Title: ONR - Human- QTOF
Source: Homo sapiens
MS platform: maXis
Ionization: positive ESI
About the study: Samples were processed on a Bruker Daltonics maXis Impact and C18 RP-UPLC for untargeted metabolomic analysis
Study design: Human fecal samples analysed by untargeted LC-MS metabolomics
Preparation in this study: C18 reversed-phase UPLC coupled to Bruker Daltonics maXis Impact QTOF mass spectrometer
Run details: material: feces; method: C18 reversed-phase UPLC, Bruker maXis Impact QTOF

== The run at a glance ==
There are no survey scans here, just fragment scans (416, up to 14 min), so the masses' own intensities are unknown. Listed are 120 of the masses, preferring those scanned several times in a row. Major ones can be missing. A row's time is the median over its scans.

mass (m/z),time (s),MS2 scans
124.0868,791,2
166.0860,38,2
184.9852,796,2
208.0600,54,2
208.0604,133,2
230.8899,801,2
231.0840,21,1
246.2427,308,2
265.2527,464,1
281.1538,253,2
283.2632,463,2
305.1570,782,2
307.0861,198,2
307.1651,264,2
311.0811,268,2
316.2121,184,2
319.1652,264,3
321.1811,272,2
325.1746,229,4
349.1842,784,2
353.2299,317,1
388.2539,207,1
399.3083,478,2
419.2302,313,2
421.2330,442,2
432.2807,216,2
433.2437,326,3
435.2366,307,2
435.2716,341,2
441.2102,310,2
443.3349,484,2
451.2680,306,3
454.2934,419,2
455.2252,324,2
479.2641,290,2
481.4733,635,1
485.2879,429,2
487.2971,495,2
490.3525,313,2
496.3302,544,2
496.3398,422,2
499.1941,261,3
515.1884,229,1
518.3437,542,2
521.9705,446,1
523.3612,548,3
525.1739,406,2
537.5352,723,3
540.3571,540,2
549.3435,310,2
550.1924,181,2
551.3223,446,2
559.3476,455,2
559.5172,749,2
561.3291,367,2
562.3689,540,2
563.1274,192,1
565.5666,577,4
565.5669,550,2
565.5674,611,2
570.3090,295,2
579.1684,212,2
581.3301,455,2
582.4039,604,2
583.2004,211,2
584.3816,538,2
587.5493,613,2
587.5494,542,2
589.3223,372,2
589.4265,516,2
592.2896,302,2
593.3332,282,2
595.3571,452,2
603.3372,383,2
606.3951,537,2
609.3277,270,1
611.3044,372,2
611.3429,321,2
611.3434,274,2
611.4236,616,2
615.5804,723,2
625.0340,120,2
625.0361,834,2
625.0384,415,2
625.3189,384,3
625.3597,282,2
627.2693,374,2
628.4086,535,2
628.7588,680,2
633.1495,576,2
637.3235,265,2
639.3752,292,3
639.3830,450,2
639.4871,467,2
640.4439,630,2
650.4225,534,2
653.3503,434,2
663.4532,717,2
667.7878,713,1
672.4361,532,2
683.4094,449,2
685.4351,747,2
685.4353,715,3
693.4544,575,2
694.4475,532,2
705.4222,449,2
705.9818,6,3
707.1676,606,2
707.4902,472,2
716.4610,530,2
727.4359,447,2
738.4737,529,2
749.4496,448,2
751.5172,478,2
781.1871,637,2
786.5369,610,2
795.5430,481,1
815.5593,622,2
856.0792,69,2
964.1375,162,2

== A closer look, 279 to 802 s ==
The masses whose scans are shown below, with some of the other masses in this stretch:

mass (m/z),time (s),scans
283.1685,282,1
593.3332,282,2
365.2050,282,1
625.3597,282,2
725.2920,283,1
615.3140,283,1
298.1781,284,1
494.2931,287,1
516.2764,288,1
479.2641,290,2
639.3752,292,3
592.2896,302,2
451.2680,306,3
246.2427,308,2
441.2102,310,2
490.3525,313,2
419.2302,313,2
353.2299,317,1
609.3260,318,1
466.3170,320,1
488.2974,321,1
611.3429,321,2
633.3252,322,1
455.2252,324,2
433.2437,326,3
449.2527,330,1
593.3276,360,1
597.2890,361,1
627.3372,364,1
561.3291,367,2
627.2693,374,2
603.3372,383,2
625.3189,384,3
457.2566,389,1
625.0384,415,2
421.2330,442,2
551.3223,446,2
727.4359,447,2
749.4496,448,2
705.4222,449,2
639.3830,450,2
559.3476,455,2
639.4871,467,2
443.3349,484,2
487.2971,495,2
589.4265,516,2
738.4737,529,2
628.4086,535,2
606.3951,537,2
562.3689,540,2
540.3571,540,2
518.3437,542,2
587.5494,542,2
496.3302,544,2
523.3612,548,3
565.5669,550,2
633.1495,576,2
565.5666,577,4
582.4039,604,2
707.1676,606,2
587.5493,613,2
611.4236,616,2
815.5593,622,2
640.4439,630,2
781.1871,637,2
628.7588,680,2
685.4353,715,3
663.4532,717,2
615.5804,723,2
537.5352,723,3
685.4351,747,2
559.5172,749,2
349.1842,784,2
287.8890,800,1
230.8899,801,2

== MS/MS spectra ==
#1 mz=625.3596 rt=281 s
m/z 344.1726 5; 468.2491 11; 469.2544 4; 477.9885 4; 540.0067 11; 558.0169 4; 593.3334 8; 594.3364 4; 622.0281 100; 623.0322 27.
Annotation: Composition C34H49N4O7+; not identified further. This scan alone may not settle the call. Some main peaks are unassigned, so the spectrum may be mixed.

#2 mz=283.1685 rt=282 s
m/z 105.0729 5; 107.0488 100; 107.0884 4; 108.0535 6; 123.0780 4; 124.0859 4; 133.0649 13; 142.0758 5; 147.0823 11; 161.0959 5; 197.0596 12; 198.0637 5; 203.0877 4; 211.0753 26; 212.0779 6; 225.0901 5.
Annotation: Best ion formula, uncertain: C19H23O2+. Confidence 0.70.
Peak formulas, by exact mass: 107.0488: C7H7O+; 133.0649: C9H9O+; 161.0959: C11H13O+; 197.0596: C13H9O2+ loss of C6H14; 211.0753: C14H11O2+ loss of C5H12; 225.0901: C15H13O2+ loss of C4H10

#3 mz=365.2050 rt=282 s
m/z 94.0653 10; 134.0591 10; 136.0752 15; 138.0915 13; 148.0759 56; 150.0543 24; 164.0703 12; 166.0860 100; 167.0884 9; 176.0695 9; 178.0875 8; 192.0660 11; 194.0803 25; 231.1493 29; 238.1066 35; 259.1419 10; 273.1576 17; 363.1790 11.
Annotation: Best ion formula, uncertain: C19H29N2O5+. Confidence 0.75.
Peak formulas, by exact mass: 94.0653: C6H8N+; 134.0591: C8H8NO+; 136.0752: C8H10NO+; 138.0915: C8H12NO+; 148.0759: C9H10NO+; 150.0543: C8H8NO2+; 164.0703: C9H10NO2+; 166.0860: C9H12NO2+; 176.0695: C10H10NO2+; 192.0660: C10H10NO3+; 194.0803: C10H12NO3+; 231.1493: C14H19N2O+; 238.1066: C12H16NO4+

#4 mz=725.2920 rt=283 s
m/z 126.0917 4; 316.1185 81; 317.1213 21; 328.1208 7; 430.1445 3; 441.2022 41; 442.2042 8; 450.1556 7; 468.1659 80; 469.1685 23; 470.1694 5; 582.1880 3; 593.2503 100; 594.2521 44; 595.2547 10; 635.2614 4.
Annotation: Best ion formula, uncertain: C37H45N2O13+. Confidence 0.65.
Peak formulas, by exact mass: 316.1185: C17H18NO5+; 441.2022: C24H29N2O6+; 450.1556: C25H24NO7+; 468.1659: C25H26NO8+; 593.2503: C32H37N2O9+

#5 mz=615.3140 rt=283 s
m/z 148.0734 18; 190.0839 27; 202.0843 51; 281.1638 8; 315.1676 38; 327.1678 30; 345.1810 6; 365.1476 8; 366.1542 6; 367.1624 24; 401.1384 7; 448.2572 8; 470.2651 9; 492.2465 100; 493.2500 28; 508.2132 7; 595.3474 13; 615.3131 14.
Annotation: Tentatively Urobilinogen, CCC1=C(C)C(Cc2[nH]c(Cc3[nH]c(CC4NC(=O)C(C)=C4CC)c(C)c3CCC(=O)O)c(CCC(=O)O)c2C)NC1=O (C33H44N4O6, [M+Na]+). Confidence 0.52. Class: Tetrapyrroles and derivatives.
Peak formulas, by exact mass: 148.0734: C7H11NNaO+; 190.0839: C9H13NNaO2+; 202.0843: C10H13NNaO2+; 281.1638: C18H21N2O+; 315.1676: C16H24N2NaO3+; 327.1678: C17H24N2NaO3+; 365.1476: C19H22N2NaO4+; 401.1384: C25H21O5+; 492.2465: C26H35N3NaO5+; 615.3131: C33H44N4NaO6+ precursor
Possible structures for C33H44N4O6 [M+Na]+ (probability): Urobilinogen, CCC1=C(C)C(Cc2[nH]c(Cc3[nH]c(CC4NC(=O)C(C)=C4CC)c(C)c3CCC(=O)O)c(CCC(=O)O)c2C)NC1=O (52%); CCC1=C(C)C(Cc2[nH]c(Cc3[nH]c(CC4NC(=O)C(CC)=C4C)c(C)c3CCC(=O)O)c(CCC(=O)O)c2C)NC1=O (7%); none of these (41%)

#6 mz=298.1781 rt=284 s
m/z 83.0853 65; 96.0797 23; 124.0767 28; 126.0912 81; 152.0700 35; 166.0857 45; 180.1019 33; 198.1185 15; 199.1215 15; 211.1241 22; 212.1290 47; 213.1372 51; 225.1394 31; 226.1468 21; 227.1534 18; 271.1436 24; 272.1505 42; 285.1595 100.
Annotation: Small ions: 126.0912 C7H12NO+, 83.0853 C6H11+.

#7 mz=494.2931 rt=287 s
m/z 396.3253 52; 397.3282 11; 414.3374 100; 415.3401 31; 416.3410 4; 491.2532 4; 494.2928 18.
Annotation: C27H44NO5S+; most likely C27H43NO5S as [M+H]+. No structure assigned. Confidence 0.81.
Peak formulas, by exact mass: 396.3253: C27H42NO+ loss of H2O4S; 414.3374: C27H44NO2+ loss of SO3; 494.2928: C27H44NO5S+ precursor

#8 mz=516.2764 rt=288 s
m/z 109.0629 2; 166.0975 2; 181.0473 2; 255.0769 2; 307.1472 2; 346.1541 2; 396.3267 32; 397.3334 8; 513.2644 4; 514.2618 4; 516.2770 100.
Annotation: Elutes with scan 7, and together they fit one molecule, C27H43NO5S, as [M+H]+ there and [M+Na]+ here. That would make the ion C27H43NNaO5S+.

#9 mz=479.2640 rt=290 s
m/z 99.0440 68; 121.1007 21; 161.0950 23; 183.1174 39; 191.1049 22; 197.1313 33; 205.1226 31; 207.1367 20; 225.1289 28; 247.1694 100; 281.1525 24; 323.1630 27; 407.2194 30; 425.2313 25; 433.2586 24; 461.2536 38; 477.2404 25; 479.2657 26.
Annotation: C26H39O8+; most likely C26H38O8 as [M+H]+. No structure assigned. Confidence 0.79.
Peak formulas, by exact mass: 99.0440: C5H7O2+; 121.1007: C9H13+; 161.0950: C11H13O+; 183.1174: C14H15+; 205.1226: C13H17O2+; 247.1694: C16H23O2+; 425.2313: C26H33O5+ loss of 3 H2O; 433.2586: C25H37O6+ loss of CH2O2; 461.2536: C26H37O7+ loss of H2O; 479.2657: C26H39O8+ precursor
Possible structures for C26H38O8 [M+H]+ (probability): C=C1CC2C(C)(CCC(=O)O)C(C(C)(C)O)CCC2(C)C2C(=O)OC(C)(C(=O)OC)C(=O)C12C (18%); C=C1CC2C(C)(CCC(=O)O)C(C(C)(C)O)CCC2(C)C2(C(=O)OC)C(=O)C(C)(O)C(=O)C12C (4%); none of these (78%)

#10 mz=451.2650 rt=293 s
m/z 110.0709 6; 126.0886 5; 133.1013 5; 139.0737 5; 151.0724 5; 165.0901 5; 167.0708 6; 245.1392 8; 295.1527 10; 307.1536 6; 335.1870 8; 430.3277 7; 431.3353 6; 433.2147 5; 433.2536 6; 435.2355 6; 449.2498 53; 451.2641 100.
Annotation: Ranked ion formulas (unconfirmed): C21H35N6O5+ 0.13. Mass differences fit H2O to 433.2536. Small ions: 167.0708 C9H11O3+, 133.1013 C10H13+, 110.0709 C5H8N3+.

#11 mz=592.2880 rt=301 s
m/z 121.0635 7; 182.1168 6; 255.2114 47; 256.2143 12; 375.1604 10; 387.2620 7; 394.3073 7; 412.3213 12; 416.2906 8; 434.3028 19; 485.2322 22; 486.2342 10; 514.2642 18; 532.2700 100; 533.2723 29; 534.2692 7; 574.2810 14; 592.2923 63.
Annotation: C29H47NNaO8S+; most likely C29H47NO8S as [M+Na]+. No structure assigned. Confidence 0.84.
Peak formulas, by exact mass: 182.1168: C10H16NO2+; 255.2114: C19H27+; 375.1604: C19H28NaO4S+; 394.3073: C25H41NNaO+; 412.3213: C27H42NO2+; 434.3028: C27H41NNaO2+; 485.2322: C26H38NaO5S+; 514.2642: C29H40NO5S+; 532.2700: C27H43NNaO6S+ loss of C2H4O2; 574.2810: C29H45NNaO7S+ loss of H2O; 592.2923: C29H47NNaO8S+ precursor

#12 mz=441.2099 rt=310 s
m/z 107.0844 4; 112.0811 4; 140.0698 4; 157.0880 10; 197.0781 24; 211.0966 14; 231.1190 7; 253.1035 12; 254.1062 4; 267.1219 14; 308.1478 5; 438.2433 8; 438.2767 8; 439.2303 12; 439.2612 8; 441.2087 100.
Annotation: Composition C20H34NaO9+; not identified further. This scan alone may not settle the call.

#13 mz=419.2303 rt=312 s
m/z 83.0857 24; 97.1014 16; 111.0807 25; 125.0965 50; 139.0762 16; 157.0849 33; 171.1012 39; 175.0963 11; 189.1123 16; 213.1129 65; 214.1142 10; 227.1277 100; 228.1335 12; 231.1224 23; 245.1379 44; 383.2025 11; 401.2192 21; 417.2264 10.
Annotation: Best ion formula, uncertain: C20H35O9+.
Peak formulas, by exact mass: 83.0857: C6H11+; 97.1014: C7H13+; 111.0807: C7H11O+; 125.0965: C8H13O+; 139.0762: C8H11O2+; 157.0849: C8H13O3+; 171.1012: C9H15O3+; 175.0963: C8H15O4+; 189.1123: C9H17O4+; 213.1129: C11H17O4+; 227.1277: C12H19O4+; 231.1224: C11H19O5+; 245.1379: C12H21O5+

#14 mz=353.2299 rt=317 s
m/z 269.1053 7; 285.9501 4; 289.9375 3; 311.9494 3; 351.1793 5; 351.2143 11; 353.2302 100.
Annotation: Best ion formula, uncertain: C18H34NaO5+. This scan alone may not settle the call.

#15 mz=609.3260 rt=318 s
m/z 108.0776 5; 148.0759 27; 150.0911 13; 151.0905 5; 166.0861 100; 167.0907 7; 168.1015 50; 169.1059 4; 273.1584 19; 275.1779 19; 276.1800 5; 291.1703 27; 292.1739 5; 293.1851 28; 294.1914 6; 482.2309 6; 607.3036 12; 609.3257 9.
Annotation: C33H45N4O7+; most likely C33H44N4O7 as [M+H]+. No structure assigned. Confidence 0.87. Class: Tetrapyrroles and derivatives.
Peak formulas, by exact mass: 148.0759: C9H10NO+; 150.0911: C9H12NO+; 166.0861: C9H12NO2+; 168.1015: C9H14NO2+; 273.1584: C16H21N2O2+; 275.1779: C21H23+; 291.1703: C16H23N2O3+; 293.1851: C16H25N2O3+; 482.2309: C31H32NO4+; 609.3257: C33H45N4O7+ precursor
Possible structures for C33H44N4O7 [M+H]+ (probability): CCC1=C(C)C(Cc2[nH]c(Cc3[nH]c(CC4NC(=O)C(C)=C4CCO)c(C)c3CCC(=O)O)c(CCC(=O)O)c2C)NC1=O (10%); none of these (90%)

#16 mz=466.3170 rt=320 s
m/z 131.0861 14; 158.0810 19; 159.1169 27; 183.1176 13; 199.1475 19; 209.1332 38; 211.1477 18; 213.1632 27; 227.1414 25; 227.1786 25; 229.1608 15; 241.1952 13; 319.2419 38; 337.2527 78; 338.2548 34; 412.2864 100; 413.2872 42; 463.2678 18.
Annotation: Likely glycocholic acid, CC(CCC(=O)NCC(=O)O)C1CCC2C3C(O)CC4CC(O)CCC4(C)C3CC(O)C12C (C26H43NO6, [M+H]+). Confidence 0.87. Class: Steroids and steroid derivatives.
Peak formulas, by exact mass: 131.0861: C10H11+; 158.0810: C7H12NO3+; 159.1169: C12H15+; 183.1176: C14H15+; 199.1475: C15H19+; 209.1332: C16H17+; 211.1477: C16H19+; 213.1632: C16H21+; 227.1786: C17H23+; 241.1952: C18H25+; 319.2419: C24H31+; 337.2527: C24H33O+
Possible structures for C26H43NO6 [M+H]+ (probability): glycocholic acid, CC(CCC(=O)NCC(=O)O)C1CCC2C3C(O)CC4CC(O)CCC4(C)C3CC(O)C12C (87%); none of these (13%)

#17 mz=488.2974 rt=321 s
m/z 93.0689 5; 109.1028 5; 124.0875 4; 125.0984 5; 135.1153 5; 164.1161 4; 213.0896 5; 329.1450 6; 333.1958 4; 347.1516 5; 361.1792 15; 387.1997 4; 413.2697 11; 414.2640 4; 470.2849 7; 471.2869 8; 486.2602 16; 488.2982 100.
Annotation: Comes out with scan 16, and together they fit one molecule, C26H43NO6, as [M+H]+ there and [M+Na]+ here. The ion is then C26H43NNaO6+.

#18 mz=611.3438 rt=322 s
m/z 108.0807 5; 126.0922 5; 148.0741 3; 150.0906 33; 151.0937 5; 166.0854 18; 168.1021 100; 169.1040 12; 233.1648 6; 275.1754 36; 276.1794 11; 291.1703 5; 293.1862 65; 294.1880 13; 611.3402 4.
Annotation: Best ion formula, uncertain: C33H47N4O7+. Confidence 0.83. Class: Tetrapyrroles and derivatives. This scan alone may not settle the call.
Peak formulas, by exact mass: 108.0807: C7H10N+; 126.0922: C7H12NO+; 150.0906: C9H12NO+; 166.0854: C9H12NO2+; 168.1021: C9H14NO2+; 233.1648: C14H21N2O+; 275.1754: C16H23N2O2+; 291.1703: C16H23N2O3+; 293.1862: C16H25N2O3+; 611.3402: C33H47N4O7+ precursor

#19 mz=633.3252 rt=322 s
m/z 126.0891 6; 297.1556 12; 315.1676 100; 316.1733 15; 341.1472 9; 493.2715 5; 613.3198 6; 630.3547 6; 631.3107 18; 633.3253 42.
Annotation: C33H46N4NaO7+; most likely C33H46N4O7 as [M+Na]+. No structure assigned. Another ion of the same compound would help confirm this. Confidence 0.73.
Peak formulas, by exact mass: 126.0891: C5H13NNaO+; 297.1556: C13H21N4O4+; 341.1472: C17H22N2NaO4+; 633.3253: C33H46N4NaO7+ precursor

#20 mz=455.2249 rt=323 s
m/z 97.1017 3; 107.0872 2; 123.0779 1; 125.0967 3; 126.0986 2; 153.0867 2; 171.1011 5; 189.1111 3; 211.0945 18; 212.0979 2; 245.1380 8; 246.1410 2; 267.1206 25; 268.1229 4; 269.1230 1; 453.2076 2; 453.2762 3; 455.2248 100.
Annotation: Best ion formula, uncertain: C21H36NaO9+.
Peak formulas, by exact mass: 97.1017: C7H13+; 123.0779: C6H12NaO+; 125.0967: C8H13O+; 171.1011: C9H15O3+; 189.1111: C9H17O4+; 211.0945: C9H16NaO4+; 245.1380: C12H21O5+; 267.1206: C12H20NaO5+; 455.2248: C21H36NaO9+ precursor

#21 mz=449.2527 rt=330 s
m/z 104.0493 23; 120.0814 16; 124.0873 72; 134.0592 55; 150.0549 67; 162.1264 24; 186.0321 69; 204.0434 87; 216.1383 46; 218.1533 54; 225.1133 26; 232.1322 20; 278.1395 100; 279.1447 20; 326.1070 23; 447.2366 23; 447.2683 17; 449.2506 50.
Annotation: Small ions: 120.0814 C8H10N+, 104.0493 C7H6N+. Commonly read as 120.0814 (phenylalanine immonium), though other structures fit.

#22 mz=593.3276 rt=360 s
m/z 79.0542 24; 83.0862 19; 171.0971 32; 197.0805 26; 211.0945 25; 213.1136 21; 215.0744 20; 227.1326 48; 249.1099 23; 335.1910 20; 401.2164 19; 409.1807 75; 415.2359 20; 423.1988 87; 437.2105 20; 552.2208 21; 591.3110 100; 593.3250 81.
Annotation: Small ions: 83.0862 C6H11+, 79.0542 C6H7+.

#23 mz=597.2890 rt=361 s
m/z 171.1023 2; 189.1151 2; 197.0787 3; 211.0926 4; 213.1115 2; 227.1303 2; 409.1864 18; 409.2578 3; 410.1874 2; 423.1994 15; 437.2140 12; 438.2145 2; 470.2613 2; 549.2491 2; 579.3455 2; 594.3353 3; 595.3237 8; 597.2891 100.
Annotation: Best ion formula, uncertain: C28H46NaO12+.
Peak formulas, by exact mass: 171.1023: C9H15O3+; 197.0787: C8H14NaO4+; 213.1115: C11H17O4+; 409.1864: C21H29O8+; 409.2578: C23H37O6+; 437.2140: C21H34NaO8+; 597.2891: C28H46NaO12+ precursor

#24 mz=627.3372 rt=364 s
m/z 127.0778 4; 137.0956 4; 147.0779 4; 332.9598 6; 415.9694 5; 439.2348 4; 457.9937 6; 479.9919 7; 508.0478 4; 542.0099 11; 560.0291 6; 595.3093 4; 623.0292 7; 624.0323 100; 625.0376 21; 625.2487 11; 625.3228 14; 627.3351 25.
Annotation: C30H52NaO12+; most likely C30H52O12 as [M+Na]+. No structure assigned. Some main peaks are unassigned, so the spectrum may be mixed.

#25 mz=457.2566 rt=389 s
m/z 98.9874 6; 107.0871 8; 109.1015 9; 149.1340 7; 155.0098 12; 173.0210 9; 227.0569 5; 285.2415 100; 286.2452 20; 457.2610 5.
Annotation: Tentatively the lipid LPG 14:0 (C20H41O9P, [M+H]+). Confidence 0.67.
Peak formulas, by exact mass: 109.1015: C8H13+; 155.0098: C3H8O5P+; 173.0210: C3H10O6P+; 285.2415: C17H33O3+; 457.2610: C20H42O9P+ precursor

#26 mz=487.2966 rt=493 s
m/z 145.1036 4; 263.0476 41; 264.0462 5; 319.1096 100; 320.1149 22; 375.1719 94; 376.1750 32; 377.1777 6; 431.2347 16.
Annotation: Tentatively CC(C)(C)c1cc2c(c(C(C)(C)C)c1)OP(=O)(O)Oc1c(cc(C(C)(C)C)cc1C(C)(C)C)C2 (C29H43O4P, [M+H]+). Confidence 0.53. Class: Organic phosphoric acids and derivatives.
Peak formulas, by exact mass: 263.0476: C13H12O4P+; 319.1096: C17H20O4P+; 375.1719: C21H28O4P+; 431.2347: C25H36O4P+ loss of C4H8
Possible structures for C29H43O4P [M+H]+ (probability): CC(C)(C)c1cc2c(c(C(C)(C)C)c1)OP(=O)(O)Oc1c(cc(C(C)(C)C)cc1C(C)(C)C)C2 (53%); CC(C)(C)c1ccc2c(C(C)(C)C)c1Cc1c(C(C)(C)C)ccc(c1C(C)(C)C)OP(=O)(O)O2 (4%); COP1(=O)Oc2c(cc(C(C)(C)C)cc2C(C)(C)C)-c2cc(C(C)(C)C)cc(C(C)(C)C)c2O1 (4%); CC(C)(C)c1cc2c(c(C(C)(C)C)c1)Cc1c(cc(C(C)(C)C)cc1C(C)(C)C)OP(=O)(O)O2 (4%); none of these (35%)

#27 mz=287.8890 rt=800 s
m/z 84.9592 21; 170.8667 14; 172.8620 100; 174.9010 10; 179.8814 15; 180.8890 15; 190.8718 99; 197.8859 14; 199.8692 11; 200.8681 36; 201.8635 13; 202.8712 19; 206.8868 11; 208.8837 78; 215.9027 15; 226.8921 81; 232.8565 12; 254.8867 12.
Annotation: Reads as inorganic or metal-containing ion. Confidence 0.80.

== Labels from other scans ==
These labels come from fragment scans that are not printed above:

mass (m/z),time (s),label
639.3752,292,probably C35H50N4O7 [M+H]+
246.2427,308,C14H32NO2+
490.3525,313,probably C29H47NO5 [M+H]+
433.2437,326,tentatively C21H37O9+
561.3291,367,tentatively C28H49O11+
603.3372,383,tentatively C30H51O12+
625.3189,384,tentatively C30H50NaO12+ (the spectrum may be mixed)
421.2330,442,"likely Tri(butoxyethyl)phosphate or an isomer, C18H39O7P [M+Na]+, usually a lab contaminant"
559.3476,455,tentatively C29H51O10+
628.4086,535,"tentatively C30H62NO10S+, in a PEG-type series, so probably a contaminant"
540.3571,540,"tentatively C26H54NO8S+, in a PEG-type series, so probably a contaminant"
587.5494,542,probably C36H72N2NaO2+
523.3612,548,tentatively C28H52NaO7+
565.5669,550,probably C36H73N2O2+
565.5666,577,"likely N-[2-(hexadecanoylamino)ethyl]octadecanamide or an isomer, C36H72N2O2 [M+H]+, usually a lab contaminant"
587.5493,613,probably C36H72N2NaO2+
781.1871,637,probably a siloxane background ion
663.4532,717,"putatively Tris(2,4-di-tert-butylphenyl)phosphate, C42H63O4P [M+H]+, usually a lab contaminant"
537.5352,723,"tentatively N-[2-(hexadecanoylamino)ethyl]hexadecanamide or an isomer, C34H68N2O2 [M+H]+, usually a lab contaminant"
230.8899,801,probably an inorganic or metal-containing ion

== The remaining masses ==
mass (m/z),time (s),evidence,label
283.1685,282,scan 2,tentatively C19H23O2+
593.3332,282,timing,probably [M+H]+ of the molecule that gives 615.3140 (tentatively Urobilinogen)
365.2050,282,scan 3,tentatively C19H29N2O5+
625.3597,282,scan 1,probably C34H49N4O7+ (the spectrum may be mixed)
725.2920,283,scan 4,tentatively C37H45N2O13+
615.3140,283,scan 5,"tentatively Urobilinogen, C33H44N4O6 [M+Na]+"
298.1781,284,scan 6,no label
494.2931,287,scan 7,probably C27H43NO5S [M+H]+
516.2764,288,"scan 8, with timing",probably [M+Na]+ of the molecule that gives 494.2931 (C27H43NO5S)
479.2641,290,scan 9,probably C26H38O8 [M+H]+
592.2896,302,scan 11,probably C29H47NO8S [M+Na]+
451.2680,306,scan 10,no label
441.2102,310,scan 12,probably C20H34NaO9+
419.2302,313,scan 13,tentatively C20H35O9+
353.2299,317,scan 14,tentatively C18H34NaO5+
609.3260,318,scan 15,probably C33H44N4O7 [M+H]+
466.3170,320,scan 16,"likely glycocholic acid, C26H43NO6 [M+H]+"
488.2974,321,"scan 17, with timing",probably [M+Na]+ of the molecule that gives 466.3170 (likely glycocholic acid)
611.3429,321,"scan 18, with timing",probably [M+H]+ of the molecule that gives 633.3252 (C33H46N4O7)
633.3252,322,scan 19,probably C33H46N4O7 [M+Na]+
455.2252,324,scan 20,tentatively C21H36NaO9+
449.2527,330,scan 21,no label
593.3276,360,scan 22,no label
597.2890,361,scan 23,tentatively C28H46NaO12+
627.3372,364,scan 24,probably C30H52O12 [M+Na]+ (the spectrum may be mixed)
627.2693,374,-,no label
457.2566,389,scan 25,"tentatively LPG 14:0, C20H41O9P [M+H]+"
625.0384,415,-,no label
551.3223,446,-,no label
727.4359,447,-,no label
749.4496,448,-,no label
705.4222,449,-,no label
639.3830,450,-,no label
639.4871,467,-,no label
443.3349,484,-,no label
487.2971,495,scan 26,"tentatively CC(C)(C)c1cc2c(c(C(C)(C)C)c1)OP(=O)(O)Oc1c(cc(C(C)(C)C)cc1C(C)(C)C)C2, C29H43O4P [M+H]+, usually a lab contaminant"
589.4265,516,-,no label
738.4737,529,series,"likely an ethoxylated polymer, in a series with steps of C2H4O"
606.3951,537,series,"likely an ethoxylated polymer, in a series with steps of C2H4O"
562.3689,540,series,"likely an ethoxylated polymer, in a series with steps of C2H4O"
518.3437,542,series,"likely an ethoxylated polymer, in a series with steps of C2H4O"
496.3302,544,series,"likely an ethoxylated polymer, in a series with steps of C2H4O"
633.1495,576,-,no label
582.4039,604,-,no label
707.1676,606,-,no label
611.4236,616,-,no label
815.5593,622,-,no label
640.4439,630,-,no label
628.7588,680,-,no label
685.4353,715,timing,"probably [M+Na]+ of the molecule that gives 663.4532 (putatively Tris(2,4-di-tert-butylphenyl)phosphate), usually a lab contaminant"
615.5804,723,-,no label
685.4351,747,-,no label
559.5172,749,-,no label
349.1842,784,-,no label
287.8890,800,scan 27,probably an inorganic or metal-containing ion

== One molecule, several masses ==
- At 283 s, 2 masses probably come from one molecule, tentatively Urobilinogen (C33H44N4O6): 615.3140 [M+Na]+ and 593.3332 [M+H]+.
- At 287 s, 2 masses probably come from one molecule, C27H43NO5S: 494.2931 [M+H]+ and 516.2764 [M+Na]+.
- At 320 s, 2 masses probably come from one molecule, likely glycocholic acid (C26H43NO6): 466.3170 [M+H]+ and 488.2974 [M+Na]+.
- At 322 s, 2 masses probably come from one molecule, C33H46N4O7: 633.3252 [M+Na]+ and 611.3429 [M+H]+.
- At 717 s, 2 masses probably come from one molecule, putatively Tris(2,4-di-tert-butylphenyl)phosphate (C42H63O4P), usually a lab contaminant: 663.4532 [M+H]+ and 685.4353 [M+Na]+.